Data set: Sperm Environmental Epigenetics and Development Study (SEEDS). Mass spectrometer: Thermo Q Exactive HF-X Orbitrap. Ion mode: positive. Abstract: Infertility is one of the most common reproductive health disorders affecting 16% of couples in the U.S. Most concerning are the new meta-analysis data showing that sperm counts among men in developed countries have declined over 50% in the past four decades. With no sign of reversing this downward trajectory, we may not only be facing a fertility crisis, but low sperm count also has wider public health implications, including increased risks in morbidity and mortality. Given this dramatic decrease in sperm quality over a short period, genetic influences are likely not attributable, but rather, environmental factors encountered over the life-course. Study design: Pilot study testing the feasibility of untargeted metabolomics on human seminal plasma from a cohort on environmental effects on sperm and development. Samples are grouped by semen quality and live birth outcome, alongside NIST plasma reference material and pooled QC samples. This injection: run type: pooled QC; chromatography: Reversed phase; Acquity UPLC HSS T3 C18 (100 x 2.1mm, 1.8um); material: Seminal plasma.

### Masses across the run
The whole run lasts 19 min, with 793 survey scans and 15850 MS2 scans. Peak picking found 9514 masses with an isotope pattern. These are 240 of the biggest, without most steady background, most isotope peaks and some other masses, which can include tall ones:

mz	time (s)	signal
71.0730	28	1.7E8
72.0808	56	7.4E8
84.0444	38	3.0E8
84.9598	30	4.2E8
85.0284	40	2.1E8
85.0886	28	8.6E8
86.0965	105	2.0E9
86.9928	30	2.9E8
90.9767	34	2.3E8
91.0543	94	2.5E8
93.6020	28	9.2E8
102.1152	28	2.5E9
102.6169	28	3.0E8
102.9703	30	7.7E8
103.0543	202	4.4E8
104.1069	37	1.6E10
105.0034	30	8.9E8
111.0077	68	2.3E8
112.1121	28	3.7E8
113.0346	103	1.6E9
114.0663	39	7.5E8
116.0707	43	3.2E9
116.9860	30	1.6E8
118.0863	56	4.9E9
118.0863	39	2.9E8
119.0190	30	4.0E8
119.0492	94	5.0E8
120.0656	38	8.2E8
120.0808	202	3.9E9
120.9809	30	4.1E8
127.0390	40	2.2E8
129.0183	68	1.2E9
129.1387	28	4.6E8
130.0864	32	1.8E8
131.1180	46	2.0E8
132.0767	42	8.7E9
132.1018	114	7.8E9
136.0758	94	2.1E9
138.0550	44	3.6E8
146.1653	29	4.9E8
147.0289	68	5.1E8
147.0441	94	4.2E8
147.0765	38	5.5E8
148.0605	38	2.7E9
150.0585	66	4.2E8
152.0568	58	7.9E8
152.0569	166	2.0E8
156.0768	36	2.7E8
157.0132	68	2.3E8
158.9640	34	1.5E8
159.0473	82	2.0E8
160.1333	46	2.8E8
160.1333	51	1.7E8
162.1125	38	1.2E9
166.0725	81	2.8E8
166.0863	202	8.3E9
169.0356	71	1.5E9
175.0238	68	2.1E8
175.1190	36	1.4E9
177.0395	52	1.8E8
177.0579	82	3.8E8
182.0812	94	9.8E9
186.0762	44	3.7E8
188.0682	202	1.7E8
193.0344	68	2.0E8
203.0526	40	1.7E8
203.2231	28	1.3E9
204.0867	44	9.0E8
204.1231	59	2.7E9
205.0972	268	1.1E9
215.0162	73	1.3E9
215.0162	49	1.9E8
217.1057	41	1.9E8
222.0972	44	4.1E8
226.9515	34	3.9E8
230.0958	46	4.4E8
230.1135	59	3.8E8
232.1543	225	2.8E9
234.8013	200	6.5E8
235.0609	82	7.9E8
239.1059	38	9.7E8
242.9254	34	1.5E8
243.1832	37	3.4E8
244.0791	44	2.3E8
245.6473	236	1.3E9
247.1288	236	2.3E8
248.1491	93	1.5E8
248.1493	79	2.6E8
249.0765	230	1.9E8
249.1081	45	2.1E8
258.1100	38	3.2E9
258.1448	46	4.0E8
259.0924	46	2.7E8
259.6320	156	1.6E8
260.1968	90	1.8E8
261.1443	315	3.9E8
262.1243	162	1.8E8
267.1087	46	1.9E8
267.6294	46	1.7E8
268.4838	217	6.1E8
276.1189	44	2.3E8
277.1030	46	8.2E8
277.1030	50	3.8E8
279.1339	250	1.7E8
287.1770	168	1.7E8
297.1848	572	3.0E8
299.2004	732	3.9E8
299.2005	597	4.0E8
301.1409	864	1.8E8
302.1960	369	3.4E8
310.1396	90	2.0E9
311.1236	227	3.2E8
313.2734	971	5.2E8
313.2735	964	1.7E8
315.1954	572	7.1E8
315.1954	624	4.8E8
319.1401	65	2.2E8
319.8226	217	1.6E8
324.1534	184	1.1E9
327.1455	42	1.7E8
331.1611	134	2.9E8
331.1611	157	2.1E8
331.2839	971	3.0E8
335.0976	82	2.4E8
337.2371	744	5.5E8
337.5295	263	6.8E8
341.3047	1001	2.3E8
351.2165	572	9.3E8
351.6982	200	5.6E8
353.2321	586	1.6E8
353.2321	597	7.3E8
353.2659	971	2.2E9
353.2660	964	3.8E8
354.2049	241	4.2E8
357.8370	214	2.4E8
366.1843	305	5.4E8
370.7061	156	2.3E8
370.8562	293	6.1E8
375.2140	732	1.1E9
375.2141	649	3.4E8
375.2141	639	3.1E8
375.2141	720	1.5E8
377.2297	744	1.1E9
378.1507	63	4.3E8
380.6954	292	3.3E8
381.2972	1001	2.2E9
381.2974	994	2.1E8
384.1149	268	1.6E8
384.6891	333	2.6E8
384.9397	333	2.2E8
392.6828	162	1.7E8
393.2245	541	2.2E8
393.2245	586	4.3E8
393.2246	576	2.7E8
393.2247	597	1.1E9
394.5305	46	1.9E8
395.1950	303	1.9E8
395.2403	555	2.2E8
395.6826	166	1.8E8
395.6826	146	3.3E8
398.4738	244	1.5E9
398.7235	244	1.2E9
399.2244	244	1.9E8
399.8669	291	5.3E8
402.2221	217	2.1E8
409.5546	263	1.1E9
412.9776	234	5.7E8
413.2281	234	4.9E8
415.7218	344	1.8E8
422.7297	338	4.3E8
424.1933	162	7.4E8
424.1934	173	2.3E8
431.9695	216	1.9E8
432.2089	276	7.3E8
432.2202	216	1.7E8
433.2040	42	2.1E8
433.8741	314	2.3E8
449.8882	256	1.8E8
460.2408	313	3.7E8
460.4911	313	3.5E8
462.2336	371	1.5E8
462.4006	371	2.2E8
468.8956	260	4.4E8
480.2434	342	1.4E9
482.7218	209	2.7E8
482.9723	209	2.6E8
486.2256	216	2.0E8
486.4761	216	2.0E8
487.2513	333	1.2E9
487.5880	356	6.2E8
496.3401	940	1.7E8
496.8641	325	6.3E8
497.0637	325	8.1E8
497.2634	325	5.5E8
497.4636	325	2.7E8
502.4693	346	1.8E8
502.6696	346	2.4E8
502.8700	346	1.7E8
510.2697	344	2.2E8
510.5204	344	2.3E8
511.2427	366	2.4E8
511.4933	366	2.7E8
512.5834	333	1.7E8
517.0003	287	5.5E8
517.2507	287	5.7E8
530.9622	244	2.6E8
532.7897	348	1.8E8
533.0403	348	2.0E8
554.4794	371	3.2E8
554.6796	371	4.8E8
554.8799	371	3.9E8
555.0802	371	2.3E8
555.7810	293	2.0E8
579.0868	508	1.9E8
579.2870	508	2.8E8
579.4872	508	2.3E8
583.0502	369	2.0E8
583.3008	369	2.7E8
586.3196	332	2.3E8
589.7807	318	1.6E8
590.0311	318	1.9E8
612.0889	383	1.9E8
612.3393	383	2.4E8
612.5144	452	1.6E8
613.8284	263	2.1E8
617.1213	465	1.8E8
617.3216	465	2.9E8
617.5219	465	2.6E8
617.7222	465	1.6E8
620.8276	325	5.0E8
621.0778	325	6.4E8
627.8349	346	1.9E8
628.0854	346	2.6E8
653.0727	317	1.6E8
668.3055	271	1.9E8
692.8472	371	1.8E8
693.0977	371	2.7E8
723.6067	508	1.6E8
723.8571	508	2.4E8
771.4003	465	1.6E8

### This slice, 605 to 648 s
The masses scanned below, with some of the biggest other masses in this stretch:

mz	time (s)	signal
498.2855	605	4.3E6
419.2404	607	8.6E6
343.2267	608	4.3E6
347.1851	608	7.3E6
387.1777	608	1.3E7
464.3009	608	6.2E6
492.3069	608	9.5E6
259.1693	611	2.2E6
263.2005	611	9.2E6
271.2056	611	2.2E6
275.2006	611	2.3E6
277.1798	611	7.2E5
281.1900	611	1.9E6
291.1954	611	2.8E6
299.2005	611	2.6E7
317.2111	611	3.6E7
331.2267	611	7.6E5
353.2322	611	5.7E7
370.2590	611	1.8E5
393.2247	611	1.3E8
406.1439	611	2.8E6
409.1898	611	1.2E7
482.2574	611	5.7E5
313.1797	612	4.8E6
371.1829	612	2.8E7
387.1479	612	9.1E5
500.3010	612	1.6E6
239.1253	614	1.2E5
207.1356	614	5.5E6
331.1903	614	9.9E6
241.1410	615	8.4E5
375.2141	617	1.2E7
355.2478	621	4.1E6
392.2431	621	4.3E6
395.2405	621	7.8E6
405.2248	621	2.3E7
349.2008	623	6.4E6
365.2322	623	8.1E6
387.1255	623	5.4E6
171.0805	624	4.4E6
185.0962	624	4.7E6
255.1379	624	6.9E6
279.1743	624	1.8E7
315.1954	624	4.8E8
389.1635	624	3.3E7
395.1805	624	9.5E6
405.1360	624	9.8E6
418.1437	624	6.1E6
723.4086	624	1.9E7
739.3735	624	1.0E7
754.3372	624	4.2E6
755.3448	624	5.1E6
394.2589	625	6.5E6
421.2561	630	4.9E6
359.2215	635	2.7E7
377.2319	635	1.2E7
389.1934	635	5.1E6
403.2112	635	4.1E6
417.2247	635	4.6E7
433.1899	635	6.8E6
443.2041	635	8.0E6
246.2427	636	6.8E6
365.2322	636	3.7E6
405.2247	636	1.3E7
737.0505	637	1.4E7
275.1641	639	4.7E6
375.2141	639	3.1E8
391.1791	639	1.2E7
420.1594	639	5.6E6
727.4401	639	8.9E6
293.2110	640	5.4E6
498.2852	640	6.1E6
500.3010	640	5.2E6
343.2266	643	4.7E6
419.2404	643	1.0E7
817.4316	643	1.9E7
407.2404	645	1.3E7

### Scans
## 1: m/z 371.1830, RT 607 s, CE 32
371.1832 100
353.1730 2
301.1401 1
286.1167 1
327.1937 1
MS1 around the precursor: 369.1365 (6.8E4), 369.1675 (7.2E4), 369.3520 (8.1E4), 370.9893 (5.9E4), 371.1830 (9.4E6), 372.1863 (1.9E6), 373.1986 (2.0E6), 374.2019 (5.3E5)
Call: Ion C20H28NaO5+, likely [M+Na]+ of C20H28O5; structure open.
Chance of each structure for C20H28O5 [M+Na]+:
0.13 Isocohumulone, CC(C)=CCC(=O)C1(O)C(O)=C(C(=O)C(C)C)C(=O)C1CC=C(C)C
0.87 none of these
Annotated peaks:
327.1937 C19H28NaO3+ loss of CO2
353.1730 C20H26NaO4+ loss of H2O
371.1832 C20H28NaO5+ (precursor)

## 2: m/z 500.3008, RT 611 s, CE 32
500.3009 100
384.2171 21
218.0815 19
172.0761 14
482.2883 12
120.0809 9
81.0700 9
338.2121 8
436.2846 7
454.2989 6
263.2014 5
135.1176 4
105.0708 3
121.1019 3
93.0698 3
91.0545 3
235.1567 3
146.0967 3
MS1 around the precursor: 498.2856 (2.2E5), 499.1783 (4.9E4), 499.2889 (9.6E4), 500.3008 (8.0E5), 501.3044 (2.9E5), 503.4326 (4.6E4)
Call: Ion C29H42NO6+, likely [M+H]+ of C29H41NO6; structure open.
Annotated peaks:
81.0700 C6H9+
91.0545 C7H7+
93.0698 C7H9+
105.0708 C8H9+
120.0809 C8H10N+
121.1019 C9H13+
135.1176 C10H15+
146.0967 C10H12N+
172.0761 C11H10NO+
218.0815 C12H12NO3+
235.1567 C14H21NO2+•
263.2014 C17H27O2+
338.2121 C22H28NO2+ loss of C7H14O4
384.2171 C23H30NO4+ loss of C6H12O2
436.2846 C28H38NO3+ loss of CH2O2 + H2O
500.3009 C29H42NO6+ (precursor)

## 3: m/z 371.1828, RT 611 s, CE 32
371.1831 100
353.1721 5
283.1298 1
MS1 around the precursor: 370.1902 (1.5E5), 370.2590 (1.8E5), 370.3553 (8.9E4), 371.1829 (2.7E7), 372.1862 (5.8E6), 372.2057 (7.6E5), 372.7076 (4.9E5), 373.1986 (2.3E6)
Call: Ion C20H28NaO5+, likely [M+Na]+ of C20H28O5; structure open.
Chance of each structure for C20H28O5 [M+Na]+:
0.16 Isocohumulone, CC(C)=CCC(=O)C1(O)C(O)=C(C(=O)C(C)C)C(=O)C1CC=C(C)C
0.03 Elisapterosin A, CC1CC2C3C(C)(C)OC4(O)C(=O)C5(O)C(C)CCC1C25C(=O)C34C
0.81 none of these
Annotated peaks:
283.1298 C16H20NaO3+ loss of C4H8O2
353.1721 C20H26NaO4+ loss of H2O
371.1831 C20H28NaO5+ (precursor)

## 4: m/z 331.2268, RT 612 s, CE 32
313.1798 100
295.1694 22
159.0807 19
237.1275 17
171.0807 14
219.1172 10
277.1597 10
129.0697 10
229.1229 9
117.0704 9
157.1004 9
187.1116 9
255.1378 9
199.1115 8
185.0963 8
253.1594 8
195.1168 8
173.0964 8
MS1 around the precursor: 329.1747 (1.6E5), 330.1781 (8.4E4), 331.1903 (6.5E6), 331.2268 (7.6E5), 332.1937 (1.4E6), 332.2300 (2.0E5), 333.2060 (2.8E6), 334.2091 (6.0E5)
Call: Composition C21H31O3+; not identified further. This ion alone may not settle the call. Some main peaks are unassigned, so the spectrum may be mixed. The spectrum may be mixed.

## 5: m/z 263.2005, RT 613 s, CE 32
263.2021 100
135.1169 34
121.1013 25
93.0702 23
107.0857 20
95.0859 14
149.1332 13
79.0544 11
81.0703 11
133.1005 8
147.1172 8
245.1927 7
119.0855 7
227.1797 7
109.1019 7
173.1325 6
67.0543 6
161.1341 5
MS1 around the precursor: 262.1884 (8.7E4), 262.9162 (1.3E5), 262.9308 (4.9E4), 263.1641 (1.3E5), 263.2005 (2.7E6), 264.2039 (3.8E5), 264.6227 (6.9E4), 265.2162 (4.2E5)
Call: Tentatively the lipid FA 17:3;O (C17H28O3, [M+H-H2O]+).
Annotated peaks:
67.0543 C5H7+ loss of C12H20O2
79.0544 C6H7+ loss of C11H20O2
81.0703 C6H9+ loss of C11H18O2
93.0702 C7H9+ loss of C10H18O2
95.0859 C7H11+ loss of C10H16O2
107.0857 C8H11+ loss of C9H16O2
109.1019 C8H13+ loss of C9H14O2
119.0855 C9H11+ loss of C8H16O2
121.1013 C9H13+ loss of C8H14O2
133.1005 C10H13+ loss of C7H14O2
135.1169 C10H15+ loss of C7H12O2
147.1172 C11H15+ loss of C6H12O2
149.1332 C11H17+ loss of C6H10O2
173.1325 C13H17+ loss of C4H10O2
227.1797 C17H23+ loss of 2 H2O
263.2021 C17H27O2+ (precursor)

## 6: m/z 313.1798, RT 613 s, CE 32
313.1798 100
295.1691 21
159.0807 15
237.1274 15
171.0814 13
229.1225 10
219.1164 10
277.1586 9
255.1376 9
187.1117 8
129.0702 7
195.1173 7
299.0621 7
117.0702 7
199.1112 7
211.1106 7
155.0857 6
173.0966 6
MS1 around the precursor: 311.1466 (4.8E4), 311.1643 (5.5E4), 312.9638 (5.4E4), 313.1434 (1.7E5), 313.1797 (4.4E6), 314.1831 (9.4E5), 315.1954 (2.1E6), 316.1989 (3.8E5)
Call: Composition C20H25O3+; not identified further.
Annotated peaks:
117.0702 C9H9+ loss of C11H16O3
129.0702 C10H9+ loss of C10H16O3
155.0857 C12H11+ loss of C8H14O3
159.0807 C11H11O+ loss of C9H14O2
171.0814 C12H11O+ loss of C8H14O2
173.0966 C12H13O+ loss of C8H12O2
187.1117 C13H15O+ loss of C7H10O2
195.1173 C15H15+ loss of C5H10O3
199.1112 C14H15O+ loss of C6H10O2
219.1164 C17H15+
229.1225 C15H17O2+ loss of C5H8O
237.1274 C17H17O+ loss of C3H8O2
255.1376 C17H19O2+ loss of C3H6O
277.1586 C20H21O+ loss of 2 H2O
295.1691 C20H23O2+ loss of H2O
313.1798 C20H25O3+ (precursor)

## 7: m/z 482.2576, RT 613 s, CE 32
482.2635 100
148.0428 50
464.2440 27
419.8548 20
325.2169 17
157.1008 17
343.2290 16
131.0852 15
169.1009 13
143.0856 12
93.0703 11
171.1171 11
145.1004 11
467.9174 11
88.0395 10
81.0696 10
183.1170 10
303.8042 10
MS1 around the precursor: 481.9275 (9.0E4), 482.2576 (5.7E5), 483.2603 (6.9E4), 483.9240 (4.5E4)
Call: By mass alone: 171.1171 C13H15+, 169.1009 C13H13+, 157.1008 C12H13+, 143.0856 C11H11+, 131.0852 C10H11+, 93.0703 C7H9+, 88.0395 C3H6NO2+, 81.0696 C6H9+. No formula scored well. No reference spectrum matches.

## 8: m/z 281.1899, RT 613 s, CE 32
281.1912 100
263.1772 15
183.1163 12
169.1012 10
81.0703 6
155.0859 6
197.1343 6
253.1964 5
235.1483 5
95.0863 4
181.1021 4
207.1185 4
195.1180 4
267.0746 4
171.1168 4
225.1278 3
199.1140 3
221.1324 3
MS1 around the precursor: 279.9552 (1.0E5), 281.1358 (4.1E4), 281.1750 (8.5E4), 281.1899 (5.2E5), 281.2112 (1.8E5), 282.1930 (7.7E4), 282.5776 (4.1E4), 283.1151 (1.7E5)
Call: Composition C20H25O+; not identified further.
Annotated peaks:
81.0703 C6H9+
95.0863 C7H11+ loss of C13H14O
155.0859 C12H11+ loss of C8H14O
169.1012 C13H13+ loss of C7H12O
171.1168 C13H15+ loss of C7H10O
181.1021 C14H13+ loss of C6H12O
183.1163 C14H15+ loss of C6H10O
195.1180 C15H15+ loss of C5H10O
221.1324 C17H17+ loss of C3H8O
225.1278 C16H17O+ loss of C4H8
235.1483 C18H19+ loss of C2H6O
281.1912 C20H25O+ (precursor)

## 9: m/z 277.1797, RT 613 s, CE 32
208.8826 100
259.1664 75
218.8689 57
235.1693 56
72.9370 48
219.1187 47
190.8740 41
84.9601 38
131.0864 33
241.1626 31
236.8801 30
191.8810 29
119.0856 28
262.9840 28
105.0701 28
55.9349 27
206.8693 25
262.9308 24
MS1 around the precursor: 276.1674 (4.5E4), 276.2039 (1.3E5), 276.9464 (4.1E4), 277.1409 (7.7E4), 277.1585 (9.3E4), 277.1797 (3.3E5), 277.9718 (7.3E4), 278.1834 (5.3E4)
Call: Best ion formula, uncertain: C17H25O3+.

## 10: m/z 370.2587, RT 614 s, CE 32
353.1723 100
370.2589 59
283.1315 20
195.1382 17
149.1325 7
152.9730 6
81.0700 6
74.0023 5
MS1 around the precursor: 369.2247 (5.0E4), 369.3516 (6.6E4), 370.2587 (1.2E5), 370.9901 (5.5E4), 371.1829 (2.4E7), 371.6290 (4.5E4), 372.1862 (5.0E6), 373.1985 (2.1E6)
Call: Composition C20H36NO5+; not identified further. This ion alone may not settle the call. Some main peaks are unassigned, so the spectrum may be mixed.

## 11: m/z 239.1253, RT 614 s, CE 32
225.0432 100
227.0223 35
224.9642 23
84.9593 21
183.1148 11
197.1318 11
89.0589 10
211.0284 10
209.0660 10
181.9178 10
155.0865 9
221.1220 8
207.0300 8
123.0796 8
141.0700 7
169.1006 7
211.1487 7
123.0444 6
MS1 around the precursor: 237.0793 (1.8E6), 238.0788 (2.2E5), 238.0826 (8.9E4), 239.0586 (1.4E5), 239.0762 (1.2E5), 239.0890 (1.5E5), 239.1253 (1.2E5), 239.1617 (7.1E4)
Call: Reads as siloxane background ion. The spectrum may be mixed.

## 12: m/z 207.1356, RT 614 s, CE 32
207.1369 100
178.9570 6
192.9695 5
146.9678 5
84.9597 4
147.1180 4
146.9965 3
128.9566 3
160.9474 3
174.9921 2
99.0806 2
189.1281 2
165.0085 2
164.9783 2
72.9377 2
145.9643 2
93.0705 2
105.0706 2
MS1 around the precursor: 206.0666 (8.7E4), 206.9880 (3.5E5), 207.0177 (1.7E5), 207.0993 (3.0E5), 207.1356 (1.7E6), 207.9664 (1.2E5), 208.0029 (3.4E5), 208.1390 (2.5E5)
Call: Best ion formula, uncertain: C11H20NaO2+. This ion alone may not settle the call.

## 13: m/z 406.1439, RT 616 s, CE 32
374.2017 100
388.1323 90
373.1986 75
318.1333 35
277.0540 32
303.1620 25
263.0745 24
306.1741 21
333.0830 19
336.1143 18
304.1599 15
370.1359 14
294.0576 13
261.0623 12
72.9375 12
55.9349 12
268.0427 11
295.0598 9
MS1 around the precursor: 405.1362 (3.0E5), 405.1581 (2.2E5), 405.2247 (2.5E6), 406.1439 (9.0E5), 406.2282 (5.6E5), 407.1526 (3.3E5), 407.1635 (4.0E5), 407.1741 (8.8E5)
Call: Reads as metal adduct ion.

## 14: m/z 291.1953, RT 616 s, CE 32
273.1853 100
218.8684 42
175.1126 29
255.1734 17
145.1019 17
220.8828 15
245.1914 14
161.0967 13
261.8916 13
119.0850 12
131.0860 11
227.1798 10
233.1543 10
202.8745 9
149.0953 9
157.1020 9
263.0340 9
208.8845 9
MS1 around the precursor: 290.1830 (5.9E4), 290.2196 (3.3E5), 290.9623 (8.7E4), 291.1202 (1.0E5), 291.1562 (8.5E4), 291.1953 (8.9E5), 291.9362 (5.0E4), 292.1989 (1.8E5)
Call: Neutral losses: H2O to 273.1853, 2 H2O to 255.1734. By mass alone: 131.0860 C10H11+. No formula scored well. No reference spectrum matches.

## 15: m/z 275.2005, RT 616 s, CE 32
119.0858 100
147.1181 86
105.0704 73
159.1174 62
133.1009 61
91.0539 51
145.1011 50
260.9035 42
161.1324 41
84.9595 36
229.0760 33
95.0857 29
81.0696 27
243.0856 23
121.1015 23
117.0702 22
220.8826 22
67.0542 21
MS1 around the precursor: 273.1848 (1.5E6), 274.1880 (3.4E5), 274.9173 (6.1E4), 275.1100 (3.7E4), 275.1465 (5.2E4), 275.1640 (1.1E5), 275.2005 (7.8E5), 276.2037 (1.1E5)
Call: By mass alone: 161.1324 C12H17+, 159.1174 C12H15+, 145.1011 C11H13+, 133.1009 C10H13+, 121.1015 C9H13+, 119.0858 C9H11+, 117.0702 C9H9+, 105.0704 C8H9+, 95.0857 C7H11+, 91.0539 C7H7+, 81.0696 C6H9+, 67.0542 C5H7+. Commonly read as 91.0539 (benzyl or tropylium), though other structures fit. No formula scored well. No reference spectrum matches.

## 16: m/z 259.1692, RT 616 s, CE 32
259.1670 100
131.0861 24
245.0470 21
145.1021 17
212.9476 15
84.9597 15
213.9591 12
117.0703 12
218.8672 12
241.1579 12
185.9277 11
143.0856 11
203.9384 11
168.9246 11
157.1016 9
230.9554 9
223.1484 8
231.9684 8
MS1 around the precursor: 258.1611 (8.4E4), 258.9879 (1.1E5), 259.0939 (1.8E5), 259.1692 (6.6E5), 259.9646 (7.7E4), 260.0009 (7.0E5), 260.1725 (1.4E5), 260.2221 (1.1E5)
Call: Neutral losses: H2O to 241.1579, 2 H2O to 223.1484. By mass alone: 157.1016 C12H13+, 143.0856 C11H11+, 131.0861 C10H11+, 117.0703 C9H9+. No formula scored well. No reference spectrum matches.

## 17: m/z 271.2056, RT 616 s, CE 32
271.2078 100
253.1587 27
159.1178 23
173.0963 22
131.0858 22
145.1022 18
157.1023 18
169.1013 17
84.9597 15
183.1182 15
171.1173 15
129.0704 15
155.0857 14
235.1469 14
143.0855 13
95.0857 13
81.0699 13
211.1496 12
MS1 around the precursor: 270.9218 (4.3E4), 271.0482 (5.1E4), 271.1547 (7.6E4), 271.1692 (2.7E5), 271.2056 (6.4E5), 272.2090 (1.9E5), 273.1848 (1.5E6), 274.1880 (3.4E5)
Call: By mass alone: 171.1173 C13H15+, 169.1013 C13H13+, 155.0857 C12H11+, 143.0855 C11H11+, 131.0858 C10H11+, 129.0704 C10H9+, 95.0857 C7H11+, 81.0699 C6H9+. No formula scored well. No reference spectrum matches.

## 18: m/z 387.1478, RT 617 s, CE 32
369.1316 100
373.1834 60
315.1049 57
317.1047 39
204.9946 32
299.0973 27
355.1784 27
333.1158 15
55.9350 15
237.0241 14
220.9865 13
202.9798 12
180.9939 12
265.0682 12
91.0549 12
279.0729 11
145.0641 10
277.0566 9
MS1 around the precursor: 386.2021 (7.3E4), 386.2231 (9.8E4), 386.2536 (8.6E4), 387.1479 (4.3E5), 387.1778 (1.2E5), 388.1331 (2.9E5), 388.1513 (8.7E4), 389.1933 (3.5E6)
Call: Neutral losses: 3 H2O to 333.1158. By mass alone: 91.0549 C7H7+. No formula scored well. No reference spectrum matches.

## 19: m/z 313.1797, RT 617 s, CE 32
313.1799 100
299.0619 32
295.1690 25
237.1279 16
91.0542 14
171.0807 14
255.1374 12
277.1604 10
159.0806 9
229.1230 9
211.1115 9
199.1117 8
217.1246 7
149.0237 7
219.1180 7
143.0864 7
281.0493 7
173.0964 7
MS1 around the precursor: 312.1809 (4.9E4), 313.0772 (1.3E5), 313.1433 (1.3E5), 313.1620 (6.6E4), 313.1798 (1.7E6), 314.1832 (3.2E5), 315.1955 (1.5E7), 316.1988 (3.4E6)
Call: Neutral losses: H2O to 295.1690. By mass alone: 91.0542 C7H7+. Commonly read as 91.0542 (benzyl or tropylium), though other structures fit. No formula scored well. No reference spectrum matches.

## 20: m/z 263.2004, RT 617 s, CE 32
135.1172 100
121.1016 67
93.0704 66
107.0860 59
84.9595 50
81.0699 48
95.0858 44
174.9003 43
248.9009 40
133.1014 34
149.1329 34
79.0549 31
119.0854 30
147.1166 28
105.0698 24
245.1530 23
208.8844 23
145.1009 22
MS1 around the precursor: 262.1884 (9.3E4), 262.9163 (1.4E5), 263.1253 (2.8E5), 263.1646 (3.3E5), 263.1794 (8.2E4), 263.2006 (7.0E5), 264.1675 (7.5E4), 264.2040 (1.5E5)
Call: Ranked ion formulas (unconfirmed): C17H27O2+, score 0.84. Under C17H27O2+: assigned product ions: 149.1329 C11H17+, 147.1166 C11H15+, 145.1009 C11H13+, 135.1172 C10H15+, 133.1014 C10H13+, 121.1016 C9H13+, 119.0854 C9H11+, 107.0860 C8H11+, 105.0698 C8H9+, 95.0858 C7H11+, 93.0704 C7H9+, 81.0699 C6H9+, 79.0549 C6H7+. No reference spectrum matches. The spectrum may be mixed.

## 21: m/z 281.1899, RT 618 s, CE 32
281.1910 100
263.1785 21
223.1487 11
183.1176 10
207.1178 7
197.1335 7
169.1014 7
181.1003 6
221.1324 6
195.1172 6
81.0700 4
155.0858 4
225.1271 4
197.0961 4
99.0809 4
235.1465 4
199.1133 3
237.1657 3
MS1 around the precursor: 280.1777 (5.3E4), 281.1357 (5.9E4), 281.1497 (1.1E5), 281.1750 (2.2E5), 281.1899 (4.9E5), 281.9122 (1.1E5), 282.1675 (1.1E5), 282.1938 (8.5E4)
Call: Composition C20H25O+; not identified further. The spectrum may be mixed.
Annotated peaks:
81.0700 C6H9+
99.0809 C6H11O+ loss of C14H14
155.0858 C12H11+ loss of C8H14O
169.1014 C13H13+ loss of C7H12O
181.1003 C14H13+ loss of C6H12O
183.1176 C14H15+ loss of C6H10O
195.1172 C15H15+ loss of C5H10O
197.0961 C14H13O+ loss of C6H12
197.1335 C15H17+ loss of C5H8O
207.1178 C16H15+ loss of C4H10O
221.1324 C17H17+ loss of C3H8O
223.1487 C17H19+ loss of C3H6O
225.1271 C16H17O+ loss of C4H8
281.1910 C20H25O+ (precursor)

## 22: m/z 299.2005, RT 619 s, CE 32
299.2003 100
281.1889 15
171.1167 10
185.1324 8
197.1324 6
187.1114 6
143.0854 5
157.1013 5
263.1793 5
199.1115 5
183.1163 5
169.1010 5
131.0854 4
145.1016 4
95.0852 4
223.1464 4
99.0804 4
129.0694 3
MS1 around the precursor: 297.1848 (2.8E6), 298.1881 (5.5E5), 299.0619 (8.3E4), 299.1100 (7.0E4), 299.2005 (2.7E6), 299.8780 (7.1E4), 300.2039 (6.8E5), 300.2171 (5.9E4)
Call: Composition C20H27O2+; not identified further.
Annotated peaks:
95.0852 C7H11+
99.0804 C6H11O+
129.0694 C10H9+ loss of C10H18O2
131.0854 C10H11+ loss of C10H16O2
143.0854 C11H11+ loss of C9H16O2
145.1016 C11H13+ loss of C9H14O2
157.1013 C12H13+ loss of C8H14O2
169.1010 C13H13+ loss of C7H14O2
171.1167 C13H15+ loss of C7H12O2
183.1163 C14H15+ loss of C6H12O2
185.1324 C14H17+ loss of C6H10O2
187.1114 C13H15O+ loss of C7H12O
197.1324 C15H17+ loss of C5H10O2
199.1115 C14H15O+ loss of C6H12O
263.1793 C20H23+ loss of 2 H2O
299.2003 C20H27O2+ (precursor)

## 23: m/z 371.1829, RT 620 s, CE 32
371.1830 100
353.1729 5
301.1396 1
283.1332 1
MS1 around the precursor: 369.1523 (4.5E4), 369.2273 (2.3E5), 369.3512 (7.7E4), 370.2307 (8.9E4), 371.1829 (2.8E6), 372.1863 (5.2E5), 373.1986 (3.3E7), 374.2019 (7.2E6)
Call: Ion C20H28NaO5+, likely [M+Na]+ of C20H28O5; structure open.
Chance of each structure for C20H28O5 [M+Na]+:
0.25 Isocohumulone, CC(C)=CCC(=O)C1(O)C(O)=C(C(=O)C(C)C)C(=O)C1CC=C(C)C
0.13 C=C(C)C1CC2(O)C(CC3C(=O)C(C(=O)C(C)C)=C(O)C32O)C1(C)C
0.62 none of these
Annotated peaks:
283.1332 C18H19O3+
353.1729 C20H26NaO4+ loss of H2O
371.1830 C20H28NaO5+ (precursor)

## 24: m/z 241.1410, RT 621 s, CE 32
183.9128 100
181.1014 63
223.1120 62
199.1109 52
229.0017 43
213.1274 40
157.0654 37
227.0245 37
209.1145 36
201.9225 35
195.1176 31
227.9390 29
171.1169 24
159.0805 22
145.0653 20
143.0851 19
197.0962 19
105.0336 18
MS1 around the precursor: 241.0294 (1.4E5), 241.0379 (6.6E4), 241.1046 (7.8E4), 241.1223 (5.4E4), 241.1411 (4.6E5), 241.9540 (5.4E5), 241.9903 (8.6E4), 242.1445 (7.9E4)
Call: Neutral losses: CH4O to 209.1145. No formula scored well. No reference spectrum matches.

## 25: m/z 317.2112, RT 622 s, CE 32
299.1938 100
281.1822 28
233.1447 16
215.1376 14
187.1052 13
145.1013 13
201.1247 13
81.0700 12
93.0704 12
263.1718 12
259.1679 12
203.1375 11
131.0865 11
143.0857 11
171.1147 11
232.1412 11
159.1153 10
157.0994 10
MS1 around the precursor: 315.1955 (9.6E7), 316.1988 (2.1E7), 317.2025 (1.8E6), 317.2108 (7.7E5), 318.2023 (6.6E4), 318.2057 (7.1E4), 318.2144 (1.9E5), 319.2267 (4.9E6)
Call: By mass alone: 145.1013 C11H13+, 143.0857 C11H11+, 93.0704 C7H9+, 81.0700 C6H9+. No formula scored well. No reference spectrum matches. The spectrum may be mixed.

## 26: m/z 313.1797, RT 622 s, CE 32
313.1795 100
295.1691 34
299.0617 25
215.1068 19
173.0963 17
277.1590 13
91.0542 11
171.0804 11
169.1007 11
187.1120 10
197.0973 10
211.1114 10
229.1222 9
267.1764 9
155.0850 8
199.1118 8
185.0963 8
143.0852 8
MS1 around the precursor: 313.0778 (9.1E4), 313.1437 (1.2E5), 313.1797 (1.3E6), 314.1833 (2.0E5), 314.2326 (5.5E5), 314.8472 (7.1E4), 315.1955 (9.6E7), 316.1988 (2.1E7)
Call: Neutral losses: H2O to 295.1691, 2 H2O to 277.1590. By mass alone: 143.0852 C11H11+, 91.0542 C7H7+. Commonly read as 91.0542 (benzyl or tropylium), though other structures fit. No formula scored well. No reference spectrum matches.

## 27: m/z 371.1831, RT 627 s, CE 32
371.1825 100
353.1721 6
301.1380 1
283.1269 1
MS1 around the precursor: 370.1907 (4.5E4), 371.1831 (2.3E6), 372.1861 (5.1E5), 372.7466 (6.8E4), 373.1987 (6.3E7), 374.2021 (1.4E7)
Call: Ion C20H28NaO5+, likely [M+Na]+ of C20H28O5; structure open.
Chance of each structure for C20H28O5 [M+Na]+:
0.25 Isocohumulone, CC(C)=CCC(=O)C1(O)C(O)=C(C(=O)C(C)C)C(=O)C1CC=C(C)C
0.13 C=C(C)C1CC2(O)C(CC3C(=O)C(C(=O)C(C)C)=C(O)C32O)C1(C)C
0.62 none of these
Annotated peaks:
353.1721 C20H26NaO4+ loss of H2O
371.1825 C20H28NaO5+ (precursor)

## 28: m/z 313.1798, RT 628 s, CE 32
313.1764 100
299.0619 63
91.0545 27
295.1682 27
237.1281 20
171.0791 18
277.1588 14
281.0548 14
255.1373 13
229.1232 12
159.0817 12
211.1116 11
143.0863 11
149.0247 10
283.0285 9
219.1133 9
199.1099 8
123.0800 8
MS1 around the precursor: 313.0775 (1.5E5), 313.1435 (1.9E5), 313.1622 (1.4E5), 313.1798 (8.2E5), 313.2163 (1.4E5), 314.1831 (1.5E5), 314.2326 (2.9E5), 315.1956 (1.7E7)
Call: Neutral losses: 2 H2O to 277.1588. By mass alone: 91.0545 C7H7+. Commonly read as 91.0545 (benzyl or tropylium), though other structures fit. No formula scored well. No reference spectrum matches.

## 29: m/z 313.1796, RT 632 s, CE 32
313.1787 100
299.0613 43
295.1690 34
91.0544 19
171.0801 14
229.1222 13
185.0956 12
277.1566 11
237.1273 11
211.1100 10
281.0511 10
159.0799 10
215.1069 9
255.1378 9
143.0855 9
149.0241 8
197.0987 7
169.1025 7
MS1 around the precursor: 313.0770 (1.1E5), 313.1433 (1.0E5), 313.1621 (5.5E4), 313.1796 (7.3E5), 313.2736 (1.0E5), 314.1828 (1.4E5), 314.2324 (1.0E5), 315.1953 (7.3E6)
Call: Neutral losses: H2O to 295.1690. By mass alone: 143.0855 C11H11+, 91.0544 C7H7+. Commonly read as 91.0544 (benzyl or tropylium), though other structures fit. No formula scored well. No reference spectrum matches.

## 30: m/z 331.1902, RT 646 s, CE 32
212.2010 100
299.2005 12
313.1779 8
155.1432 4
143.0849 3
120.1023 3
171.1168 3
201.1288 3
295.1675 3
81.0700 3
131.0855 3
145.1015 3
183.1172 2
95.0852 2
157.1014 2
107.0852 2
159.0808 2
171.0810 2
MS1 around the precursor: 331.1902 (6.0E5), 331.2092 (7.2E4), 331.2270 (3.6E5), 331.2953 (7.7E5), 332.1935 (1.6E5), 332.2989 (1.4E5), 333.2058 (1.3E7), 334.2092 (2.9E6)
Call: Best ion formula, uncertain: C20H27O4+. Some main peaks are unassigned, so the spectrum may be mixed. The spectrum may be mixed.

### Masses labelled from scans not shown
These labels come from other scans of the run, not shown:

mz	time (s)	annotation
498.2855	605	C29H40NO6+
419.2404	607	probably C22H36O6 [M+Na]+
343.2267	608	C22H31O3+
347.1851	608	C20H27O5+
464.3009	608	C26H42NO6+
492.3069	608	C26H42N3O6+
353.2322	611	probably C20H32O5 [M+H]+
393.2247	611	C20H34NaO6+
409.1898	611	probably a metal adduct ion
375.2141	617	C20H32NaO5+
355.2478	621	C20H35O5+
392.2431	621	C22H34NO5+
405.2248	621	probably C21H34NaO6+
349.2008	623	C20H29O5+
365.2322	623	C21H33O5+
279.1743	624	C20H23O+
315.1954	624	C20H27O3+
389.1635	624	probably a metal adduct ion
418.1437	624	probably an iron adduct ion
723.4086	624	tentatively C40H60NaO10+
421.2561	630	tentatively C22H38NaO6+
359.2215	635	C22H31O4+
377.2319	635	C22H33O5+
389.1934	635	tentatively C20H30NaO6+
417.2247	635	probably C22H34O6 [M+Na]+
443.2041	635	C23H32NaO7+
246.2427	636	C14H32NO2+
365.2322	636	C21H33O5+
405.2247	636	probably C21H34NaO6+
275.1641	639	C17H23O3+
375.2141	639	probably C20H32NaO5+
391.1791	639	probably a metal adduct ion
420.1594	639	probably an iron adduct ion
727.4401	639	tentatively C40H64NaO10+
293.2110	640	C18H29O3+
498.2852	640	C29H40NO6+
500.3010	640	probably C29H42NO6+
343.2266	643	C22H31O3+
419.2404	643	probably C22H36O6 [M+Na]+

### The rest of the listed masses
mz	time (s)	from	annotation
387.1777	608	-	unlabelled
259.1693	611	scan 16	unlabelled
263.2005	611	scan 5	tentatively FA 17:3;O, C17H28O3 [M+H-H2O]+
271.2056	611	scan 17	unlabelled
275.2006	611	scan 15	unlabelled
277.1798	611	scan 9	tentatively C17H25O3+
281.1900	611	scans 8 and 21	C20H25O+
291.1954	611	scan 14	unlabelled
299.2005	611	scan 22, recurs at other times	C20H27O2+ (perhaps background, or a peak's tail)
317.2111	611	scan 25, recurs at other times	unlabelled (perhaps background, or a peak's tail)
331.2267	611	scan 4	probably C21H31O3+ (the spectrum may be mixed)
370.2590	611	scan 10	probably C20H36NO5+ (the spectrum may be mixed)
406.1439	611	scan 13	probably a metal adduct ion
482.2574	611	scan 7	unlabelled
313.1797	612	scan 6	C20H25O3+
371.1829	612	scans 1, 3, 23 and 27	probably C20H28O5 [M+Na]+
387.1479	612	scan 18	unlabelled
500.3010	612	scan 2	probably C29H41NO6 [M+H]+
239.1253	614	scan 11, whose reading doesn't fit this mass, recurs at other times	unlabelled (perhaps background, or a peak's tail)
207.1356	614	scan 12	tentatively C11H20NaO2+
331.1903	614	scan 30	tentatively C20H27O4+ (the spectrum may be mixed)
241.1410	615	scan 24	unlabelled
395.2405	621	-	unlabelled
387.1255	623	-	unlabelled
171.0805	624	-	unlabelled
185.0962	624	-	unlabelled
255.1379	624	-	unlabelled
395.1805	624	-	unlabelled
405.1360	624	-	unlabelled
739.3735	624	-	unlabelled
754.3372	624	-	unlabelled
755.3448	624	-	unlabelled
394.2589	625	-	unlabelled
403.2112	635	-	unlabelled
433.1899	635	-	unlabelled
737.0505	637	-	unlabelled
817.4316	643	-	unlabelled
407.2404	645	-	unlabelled